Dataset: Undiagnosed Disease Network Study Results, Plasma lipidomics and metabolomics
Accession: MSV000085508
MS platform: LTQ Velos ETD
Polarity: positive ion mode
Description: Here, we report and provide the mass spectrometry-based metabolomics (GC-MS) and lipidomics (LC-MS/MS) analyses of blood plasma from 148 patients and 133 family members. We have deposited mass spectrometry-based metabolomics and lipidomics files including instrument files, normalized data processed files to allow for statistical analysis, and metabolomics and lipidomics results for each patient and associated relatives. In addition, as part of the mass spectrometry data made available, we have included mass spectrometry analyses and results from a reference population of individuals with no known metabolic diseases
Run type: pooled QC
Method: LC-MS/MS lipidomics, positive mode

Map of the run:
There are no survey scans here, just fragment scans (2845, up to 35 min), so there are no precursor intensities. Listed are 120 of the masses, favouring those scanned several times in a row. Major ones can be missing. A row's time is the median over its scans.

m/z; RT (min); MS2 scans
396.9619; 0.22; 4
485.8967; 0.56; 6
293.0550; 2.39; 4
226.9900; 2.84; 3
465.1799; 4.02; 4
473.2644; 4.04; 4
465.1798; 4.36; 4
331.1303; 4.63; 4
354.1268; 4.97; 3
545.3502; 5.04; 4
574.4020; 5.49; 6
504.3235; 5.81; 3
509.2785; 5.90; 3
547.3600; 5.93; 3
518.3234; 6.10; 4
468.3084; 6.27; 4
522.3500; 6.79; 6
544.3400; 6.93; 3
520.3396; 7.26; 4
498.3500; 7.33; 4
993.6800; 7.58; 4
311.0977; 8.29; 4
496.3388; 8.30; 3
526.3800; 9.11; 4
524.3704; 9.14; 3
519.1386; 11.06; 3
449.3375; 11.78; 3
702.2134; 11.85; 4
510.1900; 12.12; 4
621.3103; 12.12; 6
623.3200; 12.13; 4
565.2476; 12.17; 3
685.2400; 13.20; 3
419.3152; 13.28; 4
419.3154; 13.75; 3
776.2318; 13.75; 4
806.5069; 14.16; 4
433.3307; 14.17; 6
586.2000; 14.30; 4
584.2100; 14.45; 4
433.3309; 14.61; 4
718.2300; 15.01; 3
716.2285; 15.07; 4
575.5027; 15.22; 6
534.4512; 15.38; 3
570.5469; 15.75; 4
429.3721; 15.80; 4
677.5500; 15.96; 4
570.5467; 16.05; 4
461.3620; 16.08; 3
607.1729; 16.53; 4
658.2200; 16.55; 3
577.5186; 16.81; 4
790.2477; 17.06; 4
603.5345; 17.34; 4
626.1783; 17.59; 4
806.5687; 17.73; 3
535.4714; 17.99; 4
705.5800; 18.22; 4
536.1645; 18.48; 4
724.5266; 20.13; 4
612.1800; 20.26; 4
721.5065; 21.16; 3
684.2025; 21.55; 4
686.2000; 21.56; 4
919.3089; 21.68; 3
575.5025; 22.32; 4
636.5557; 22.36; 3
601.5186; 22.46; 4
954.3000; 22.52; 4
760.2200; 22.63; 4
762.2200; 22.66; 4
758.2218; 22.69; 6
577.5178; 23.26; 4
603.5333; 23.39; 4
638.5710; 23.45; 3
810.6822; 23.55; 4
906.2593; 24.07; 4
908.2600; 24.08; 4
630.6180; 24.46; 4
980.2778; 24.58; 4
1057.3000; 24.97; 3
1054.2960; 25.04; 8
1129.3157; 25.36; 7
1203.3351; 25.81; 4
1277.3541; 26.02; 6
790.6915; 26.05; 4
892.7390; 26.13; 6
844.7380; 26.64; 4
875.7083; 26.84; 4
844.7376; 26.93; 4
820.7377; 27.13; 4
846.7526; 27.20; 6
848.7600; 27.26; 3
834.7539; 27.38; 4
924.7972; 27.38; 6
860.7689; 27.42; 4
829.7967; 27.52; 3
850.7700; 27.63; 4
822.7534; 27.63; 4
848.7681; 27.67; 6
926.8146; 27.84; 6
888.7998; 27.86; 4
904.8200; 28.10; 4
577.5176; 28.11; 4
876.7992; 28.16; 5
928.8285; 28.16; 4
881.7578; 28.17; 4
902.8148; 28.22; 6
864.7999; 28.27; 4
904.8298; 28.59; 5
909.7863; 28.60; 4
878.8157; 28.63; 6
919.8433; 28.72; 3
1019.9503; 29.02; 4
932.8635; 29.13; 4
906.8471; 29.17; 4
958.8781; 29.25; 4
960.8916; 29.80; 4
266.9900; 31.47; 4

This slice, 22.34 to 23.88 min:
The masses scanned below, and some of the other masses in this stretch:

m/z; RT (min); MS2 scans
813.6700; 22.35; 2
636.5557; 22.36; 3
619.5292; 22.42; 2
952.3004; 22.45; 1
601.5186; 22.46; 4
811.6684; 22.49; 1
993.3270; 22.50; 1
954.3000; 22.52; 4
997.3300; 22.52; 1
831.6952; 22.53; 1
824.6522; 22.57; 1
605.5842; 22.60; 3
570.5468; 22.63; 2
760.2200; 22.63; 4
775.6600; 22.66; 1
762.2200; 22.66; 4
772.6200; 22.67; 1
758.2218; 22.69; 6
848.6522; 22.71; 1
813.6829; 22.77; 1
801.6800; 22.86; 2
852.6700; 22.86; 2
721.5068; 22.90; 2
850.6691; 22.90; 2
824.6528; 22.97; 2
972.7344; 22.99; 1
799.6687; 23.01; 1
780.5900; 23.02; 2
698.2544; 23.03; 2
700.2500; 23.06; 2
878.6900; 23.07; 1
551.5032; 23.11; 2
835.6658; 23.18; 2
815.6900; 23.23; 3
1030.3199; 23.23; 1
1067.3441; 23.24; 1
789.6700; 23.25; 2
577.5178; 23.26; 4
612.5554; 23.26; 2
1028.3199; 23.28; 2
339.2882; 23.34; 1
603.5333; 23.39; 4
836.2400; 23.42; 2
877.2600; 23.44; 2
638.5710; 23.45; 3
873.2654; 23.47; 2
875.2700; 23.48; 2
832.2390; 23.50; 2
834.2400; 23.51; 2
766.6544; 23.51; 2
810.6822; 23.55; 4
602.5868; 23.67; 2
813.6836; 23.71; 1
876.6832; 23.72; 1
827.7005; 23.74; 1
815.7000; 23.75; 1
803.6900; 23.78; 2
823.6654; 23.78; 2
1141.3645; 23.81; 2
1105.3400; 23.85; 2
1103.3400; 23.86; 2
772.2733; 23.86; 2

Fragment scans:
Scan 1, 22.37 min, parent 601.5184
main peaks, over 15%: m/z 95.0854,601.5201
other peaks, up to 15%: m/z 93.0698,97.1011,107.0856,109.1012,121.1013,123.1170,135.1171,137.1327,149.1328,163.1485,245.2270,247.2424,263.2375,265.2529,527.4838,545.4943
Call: Ion formula probably C39H69O4+.
Peaks:
  601.5201 = C39H69O4+ (precursor)
  545.4943 = C36H65O3+
  527.4838 = C36H63O2+
  265.2529 = C18H33O+
  263.2375 = C18H31O+
  247.2424 = C18H31+
  245.2270 = C18H29+
  163.1485 = C12H19+
  149.1328 = C11H17+
  137.1327 = C10H17+
  135.1171 = C10H15+
  123.1170 = C9H15+
  121.1013 = C9H13+
  109.1012 = C8H13+
  107.0856 = C8H11+
  97.1011 = C7H13+
  95.0854 = C7H11+
  93.0698 = C7H9+

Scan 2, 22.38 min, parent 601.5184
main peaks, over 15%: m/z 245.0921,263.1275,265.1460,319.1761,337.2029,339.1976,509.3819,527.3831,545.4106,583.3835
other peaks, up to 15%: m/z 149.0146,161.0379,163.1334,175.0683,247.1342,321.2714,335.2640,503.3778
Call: Ion formula probably C39H69O4+. A better scan would help confirm this. Much of the strong signal is not assigned to this ion.

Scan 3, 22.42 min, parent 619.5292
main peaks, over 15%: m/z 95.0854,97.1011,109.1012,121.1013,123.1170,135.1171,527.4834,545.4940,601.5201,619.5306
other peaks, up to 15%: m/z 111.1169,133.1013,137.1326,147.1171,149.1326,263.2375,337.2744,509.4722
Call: Ion formula probably C39H71O5+.
Peaks:
  619.5306 = C39H71O5+ (precursor)
  601.5201 = C39H69O4+
  545.4940 = C36H65O3+
  527.4834 = C36H63O2+
  509.4722 = C36H61O+
  337.2744 = C21H37O3+
  263.2375 = C18H31O+
  149.1326 = C11H17+
  147.1171 = C11H15+
  137.1326 = C10H17+
  135.1171 = C10H15+
  133.1013 = C10H13+
  123.1170 = C9H15+
  121.1013 = C9H13+
  111.1169 = C8H15+
  109.1012 = C8H13+
  97.1011 = C7H13+
  95.0854 = C7H11+

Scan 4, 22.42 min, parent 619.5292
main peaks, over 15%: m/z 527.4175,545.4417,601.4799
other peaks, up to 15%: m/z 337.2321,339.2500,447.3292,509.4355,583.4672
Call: Ion formula C39H71O5+; adduct and structure open. A better scan would help confirm this. Much of the strong signal is not assigned to this ion.

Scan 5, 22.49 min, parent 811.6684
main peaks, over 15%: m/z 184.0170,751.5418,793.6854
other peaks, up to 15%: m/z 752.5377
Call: Ion formula probably C47H92N2O6P+. A better scan would help confirm this.

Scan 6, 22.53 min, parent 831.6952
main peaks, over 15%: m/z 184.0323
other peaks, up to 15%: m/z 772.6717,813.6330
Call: Ion formula probably C47H96N2O7P+. A better scan would help confirm this.

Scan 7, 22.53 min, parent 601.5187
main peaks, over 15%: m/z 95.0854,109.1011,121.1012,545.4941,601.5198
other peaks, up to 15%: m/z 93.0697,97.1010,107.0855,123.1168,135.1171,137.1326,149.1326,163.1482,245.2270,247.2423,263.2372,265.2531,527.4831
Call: Likely formula C39H70O5 ([M+H-H2O]+, ion C39H69O4+).
Peaks:
  601.5198 = C39H69O4+ (precursor)
  545.4941 = C36H65O3+
  527.4831 = C36H63O2+
  265.2531 = C18H33O+
  263.2372 = C18H31O+
  247.2423 = C18H31+
  245.2270 = C18H29+
  163.1482 = C12H19+
  149.1326 = C11H17+
  137.1326 = C10H17+
  135.1171 = C10H15+
  123.1168 = C9H15+
  121.1012 = C9H13+
  109.1011 = C8H13+
  107.0855 = C8H11+
  97.1010 = C7H13+
  95.0854 = C7H11+
  93.0697 = C7H9+

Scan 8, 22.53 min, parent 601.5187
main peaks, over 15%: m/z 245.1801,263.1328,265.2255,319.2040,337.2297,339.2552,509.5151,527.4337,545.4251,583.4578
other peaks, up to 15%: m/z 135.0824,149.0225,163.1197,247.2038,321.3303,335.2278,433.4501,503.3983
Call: Ion formula probably C39H69O4+. A better scan would help confirm this. Much of the strong signal is not assigned to this ion.

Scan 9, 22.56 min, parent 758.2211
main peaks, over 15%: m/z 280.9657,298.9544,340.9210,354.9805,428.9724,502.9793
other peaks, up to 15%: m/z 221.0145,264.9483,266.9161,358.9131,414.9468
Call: Reads as siloxane background ion. A better scan would help confirm this.

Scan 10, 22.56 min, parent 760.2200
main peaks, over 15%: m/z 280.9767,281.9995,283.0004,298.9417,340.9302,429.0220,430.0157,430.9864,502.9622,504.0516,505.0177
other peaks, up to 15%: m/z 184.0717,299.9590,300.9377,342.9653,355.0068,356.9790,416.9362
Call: Reads as siloxane background ion. A better scan would help confirm this.

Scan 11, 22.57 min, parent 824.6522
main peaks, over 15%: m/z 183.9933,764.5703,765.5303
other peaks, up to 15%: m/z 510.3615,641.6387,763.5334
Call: Ion formula probably C48H91NO7P+. A better scan would help confirm this.

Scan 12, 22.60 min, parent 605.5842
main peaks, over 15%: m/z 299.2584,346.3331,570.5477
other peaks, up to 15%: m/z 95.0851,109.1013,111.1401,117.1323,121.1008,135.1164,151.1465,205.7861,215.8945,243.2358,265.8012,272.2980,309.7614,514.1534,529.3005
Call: Neutral losses: H2O + NH3 to 570.5477. Fragments with one fitting formula: 109.1013 C8H13+, 95.0851 C7H11+.

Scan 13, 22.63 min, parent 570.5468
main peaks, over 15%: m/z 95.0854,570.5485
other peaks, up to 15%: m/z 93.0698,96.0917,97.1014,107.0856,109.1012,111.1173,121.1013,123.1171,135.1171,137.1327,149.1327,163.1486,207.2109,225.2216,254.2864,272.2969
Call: Fragments with one fitting formula: 163.1486 C12H19+, 149.1327 C11H17+, 137.1327 C10H17+, 135.1171 C10H15+, 123.1171 C9H15+, 121.1013 C9H13+, 111.1173 C8H15+, 109.1012 C8H13+, 107.0856 C8H11+, 97.1014 C7H13+, 95.0854 C7H11+, 93.0698 C7H9+.

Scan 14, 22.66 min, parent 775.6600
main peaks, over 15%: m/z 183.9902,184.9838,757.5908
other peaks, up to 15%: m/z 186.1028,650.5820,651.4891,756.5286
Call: Ion formula probably C44H90N2O6P+. What was isolated is the M+2 isotope of that ion.

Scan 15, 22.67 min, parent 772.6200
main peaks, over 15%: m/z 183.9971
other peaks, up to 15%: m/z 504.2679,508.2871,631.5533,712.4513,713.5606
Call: Ion formula probably C44H87NO7P+. Much of the strong signal is not assigned to this ion.

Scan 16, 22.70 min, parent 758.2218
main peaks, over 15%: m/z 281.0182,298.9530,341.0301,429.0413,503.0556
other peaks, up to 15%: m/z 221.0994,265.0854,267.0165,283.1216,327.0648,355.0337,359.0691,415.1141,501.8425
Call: Reads as siloxane background ion. A better scan would help confirm this.

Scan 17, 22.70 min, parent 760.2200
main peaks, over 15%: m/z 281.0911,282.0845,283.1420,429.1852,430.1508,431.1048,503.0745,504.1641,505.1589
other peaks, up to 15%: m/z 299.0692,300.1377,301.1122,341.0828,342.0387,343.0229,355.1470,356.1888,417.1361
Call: Reads as siloxane background ion. A better scan would help confirm this.

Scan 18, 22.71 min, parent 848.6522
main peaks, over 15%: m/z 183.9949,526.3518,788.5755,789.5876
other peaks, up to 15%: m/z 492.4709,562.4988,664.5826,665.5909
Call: Ion formula probably C50H91NO7P+. A better scan would help confirm this.

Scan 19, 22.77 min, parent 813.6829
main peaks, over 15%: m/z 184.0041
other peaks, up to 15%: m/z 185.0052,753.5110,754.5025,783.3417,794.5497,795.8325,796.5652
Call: Ion formula probably C47H94N2O6P+. A better scan would help confirm this.
Peaks:
  184.0041 = C6H5N2O3P+•

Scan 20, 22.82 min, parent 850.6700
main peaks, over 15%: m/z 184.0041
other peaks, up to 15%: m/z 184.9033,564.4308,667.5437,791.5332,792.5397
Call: Ion formula probably C50H93NO7P+. A better scan would help confirm this.

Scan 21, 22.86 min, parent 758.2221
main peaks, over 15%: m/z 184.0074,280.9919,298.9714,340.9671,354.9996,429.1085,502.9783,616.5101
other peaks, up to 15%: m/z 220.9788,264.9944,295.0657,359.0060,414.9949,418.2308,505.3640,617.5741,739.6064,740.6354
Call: Reads as siloxane background ion. A better scan would help confirm this.

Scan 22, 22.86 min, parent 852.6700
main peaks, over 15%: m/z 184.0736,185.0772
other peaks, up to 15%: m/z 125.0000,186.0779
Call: Ion formula probably C50H93NO7P+. What was isolated is the M+2 isotope of that ion.

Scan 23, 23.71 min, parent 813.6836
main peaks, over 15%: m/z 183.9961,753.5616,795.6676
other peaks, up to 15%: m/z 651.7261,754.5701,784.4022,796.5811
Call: Ion formula probably C47H94N2O6P+. A better scan would help confirm this.

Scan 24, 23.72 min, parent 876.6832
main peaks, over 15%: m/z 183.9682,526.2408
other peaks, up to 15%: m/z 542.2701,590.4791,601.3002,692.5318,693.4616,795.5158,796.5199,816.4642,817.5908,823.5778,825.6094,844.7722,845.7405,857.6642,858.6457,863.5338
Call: Ion formula probably C52H95NO7P+. A better scan would help confirm this. Much of the strong signal is not assigned to this ion.

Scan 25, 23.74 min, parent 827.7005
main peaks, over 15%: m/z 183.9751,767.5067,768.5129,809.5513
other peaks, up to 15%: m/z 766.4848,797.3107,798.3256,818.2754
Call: Ion formula probably C48H96N2O6P+. A better scan would help confirm this.

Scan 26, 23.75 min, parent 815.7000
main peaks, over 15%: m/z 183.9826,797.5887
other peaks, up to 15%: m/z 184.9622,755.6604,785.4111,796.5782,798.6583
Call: Ion formula probably C47H96N2O6P+. Much of the strong signal is not assigned to this ion.

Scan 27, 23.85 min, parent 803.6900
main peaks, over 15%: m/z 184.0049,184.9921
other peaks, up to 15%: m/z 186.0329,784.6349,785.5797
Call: Ion formula probably C46H94N2O6P+. What was isolated is the M+2 isotope of that ion.

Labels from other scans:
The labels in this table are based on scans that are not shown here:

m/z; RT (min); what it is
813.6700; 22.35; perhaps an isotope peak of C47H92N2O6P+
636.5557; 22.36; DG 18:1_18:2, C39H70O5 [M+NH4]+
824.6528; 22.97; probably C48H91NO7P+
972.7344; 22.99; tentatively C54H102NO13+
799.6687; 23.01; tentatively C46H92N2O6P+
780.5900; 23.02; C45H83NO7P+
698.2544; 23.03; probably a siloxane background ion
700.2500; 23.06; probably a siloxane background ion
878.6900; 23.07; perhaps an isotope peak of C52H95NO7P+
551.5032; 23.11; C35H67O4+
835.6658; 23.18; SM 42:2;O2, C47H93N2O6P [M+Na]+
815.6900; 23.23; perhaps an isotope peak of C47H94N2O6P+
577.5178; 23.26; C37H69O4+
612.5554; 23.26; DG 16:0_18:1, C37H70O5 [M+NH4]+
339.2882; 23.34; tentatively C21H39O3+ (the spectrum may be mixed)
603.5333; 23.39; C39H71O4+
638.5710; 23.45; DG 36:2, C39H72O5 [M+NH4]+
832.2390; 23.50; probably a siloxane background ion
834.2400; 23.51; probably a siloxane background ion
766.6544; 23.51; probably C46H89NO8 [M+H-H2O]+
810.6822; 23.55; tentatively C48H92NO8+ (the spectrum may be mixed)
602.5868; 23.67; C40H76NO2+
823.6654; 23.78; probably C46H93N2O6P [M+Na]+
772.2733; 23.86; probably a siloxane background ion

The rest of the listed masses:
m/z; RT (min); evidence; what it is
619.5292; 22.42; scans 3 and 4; tentatively C39H71O5+
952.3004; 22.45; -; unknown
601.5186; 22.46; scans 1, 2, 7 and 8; probably C39H70O5 [M+H-H2O]+
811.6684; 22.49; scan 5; tentatively C47H92N2O6P+
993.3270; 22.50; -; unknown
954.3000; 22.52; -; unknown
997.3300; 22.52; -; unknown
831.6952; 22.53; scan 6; tentatively C47H96N2O7P+
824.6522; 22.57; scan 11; tentatively C48H91NO7P+
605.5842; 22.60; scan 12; unknown
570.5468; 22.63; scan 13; unknown
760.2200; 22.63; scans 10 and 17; probably a siloxane background ion
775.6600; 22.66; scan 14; perhaps an isotope peak of C44H90N2O6P+
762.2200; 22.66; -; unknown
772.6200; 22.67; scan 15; tentatively C44H87NO7P+ (the spectrum may be mixed)
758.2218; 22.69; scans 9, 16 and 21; probably a siloxane background ion
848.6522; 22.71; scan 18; tentatively C50H91NO7P+
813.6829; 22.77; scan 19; tentatively C47H94N2O6P+
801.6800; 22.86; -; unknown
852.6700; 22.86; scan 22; perhaps an isotope peak of C50H93NO7P+
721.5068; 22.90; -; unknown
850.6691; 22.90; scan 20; tentatively C50H93NO7P+
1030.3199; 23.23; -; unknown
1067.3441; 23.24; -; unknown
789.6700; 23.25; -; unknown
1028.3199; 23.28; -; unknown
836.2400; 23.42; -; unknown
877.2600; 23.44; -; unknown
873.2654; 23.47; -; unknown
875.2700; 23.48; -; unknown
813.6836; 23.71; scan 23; tentatively C47H94N2O6P+
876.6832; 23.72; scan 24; tentatively C52H95NO7P+ (the spectrum may be mixed)
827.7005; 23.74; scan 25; tentatively C48H96N2O6P+
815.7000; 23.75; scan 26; tentatively C47H96N2O6P+ (the spectrum may be mixed)
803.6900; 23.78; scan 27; perhaps an isotope peak of C46H94N2O6P+
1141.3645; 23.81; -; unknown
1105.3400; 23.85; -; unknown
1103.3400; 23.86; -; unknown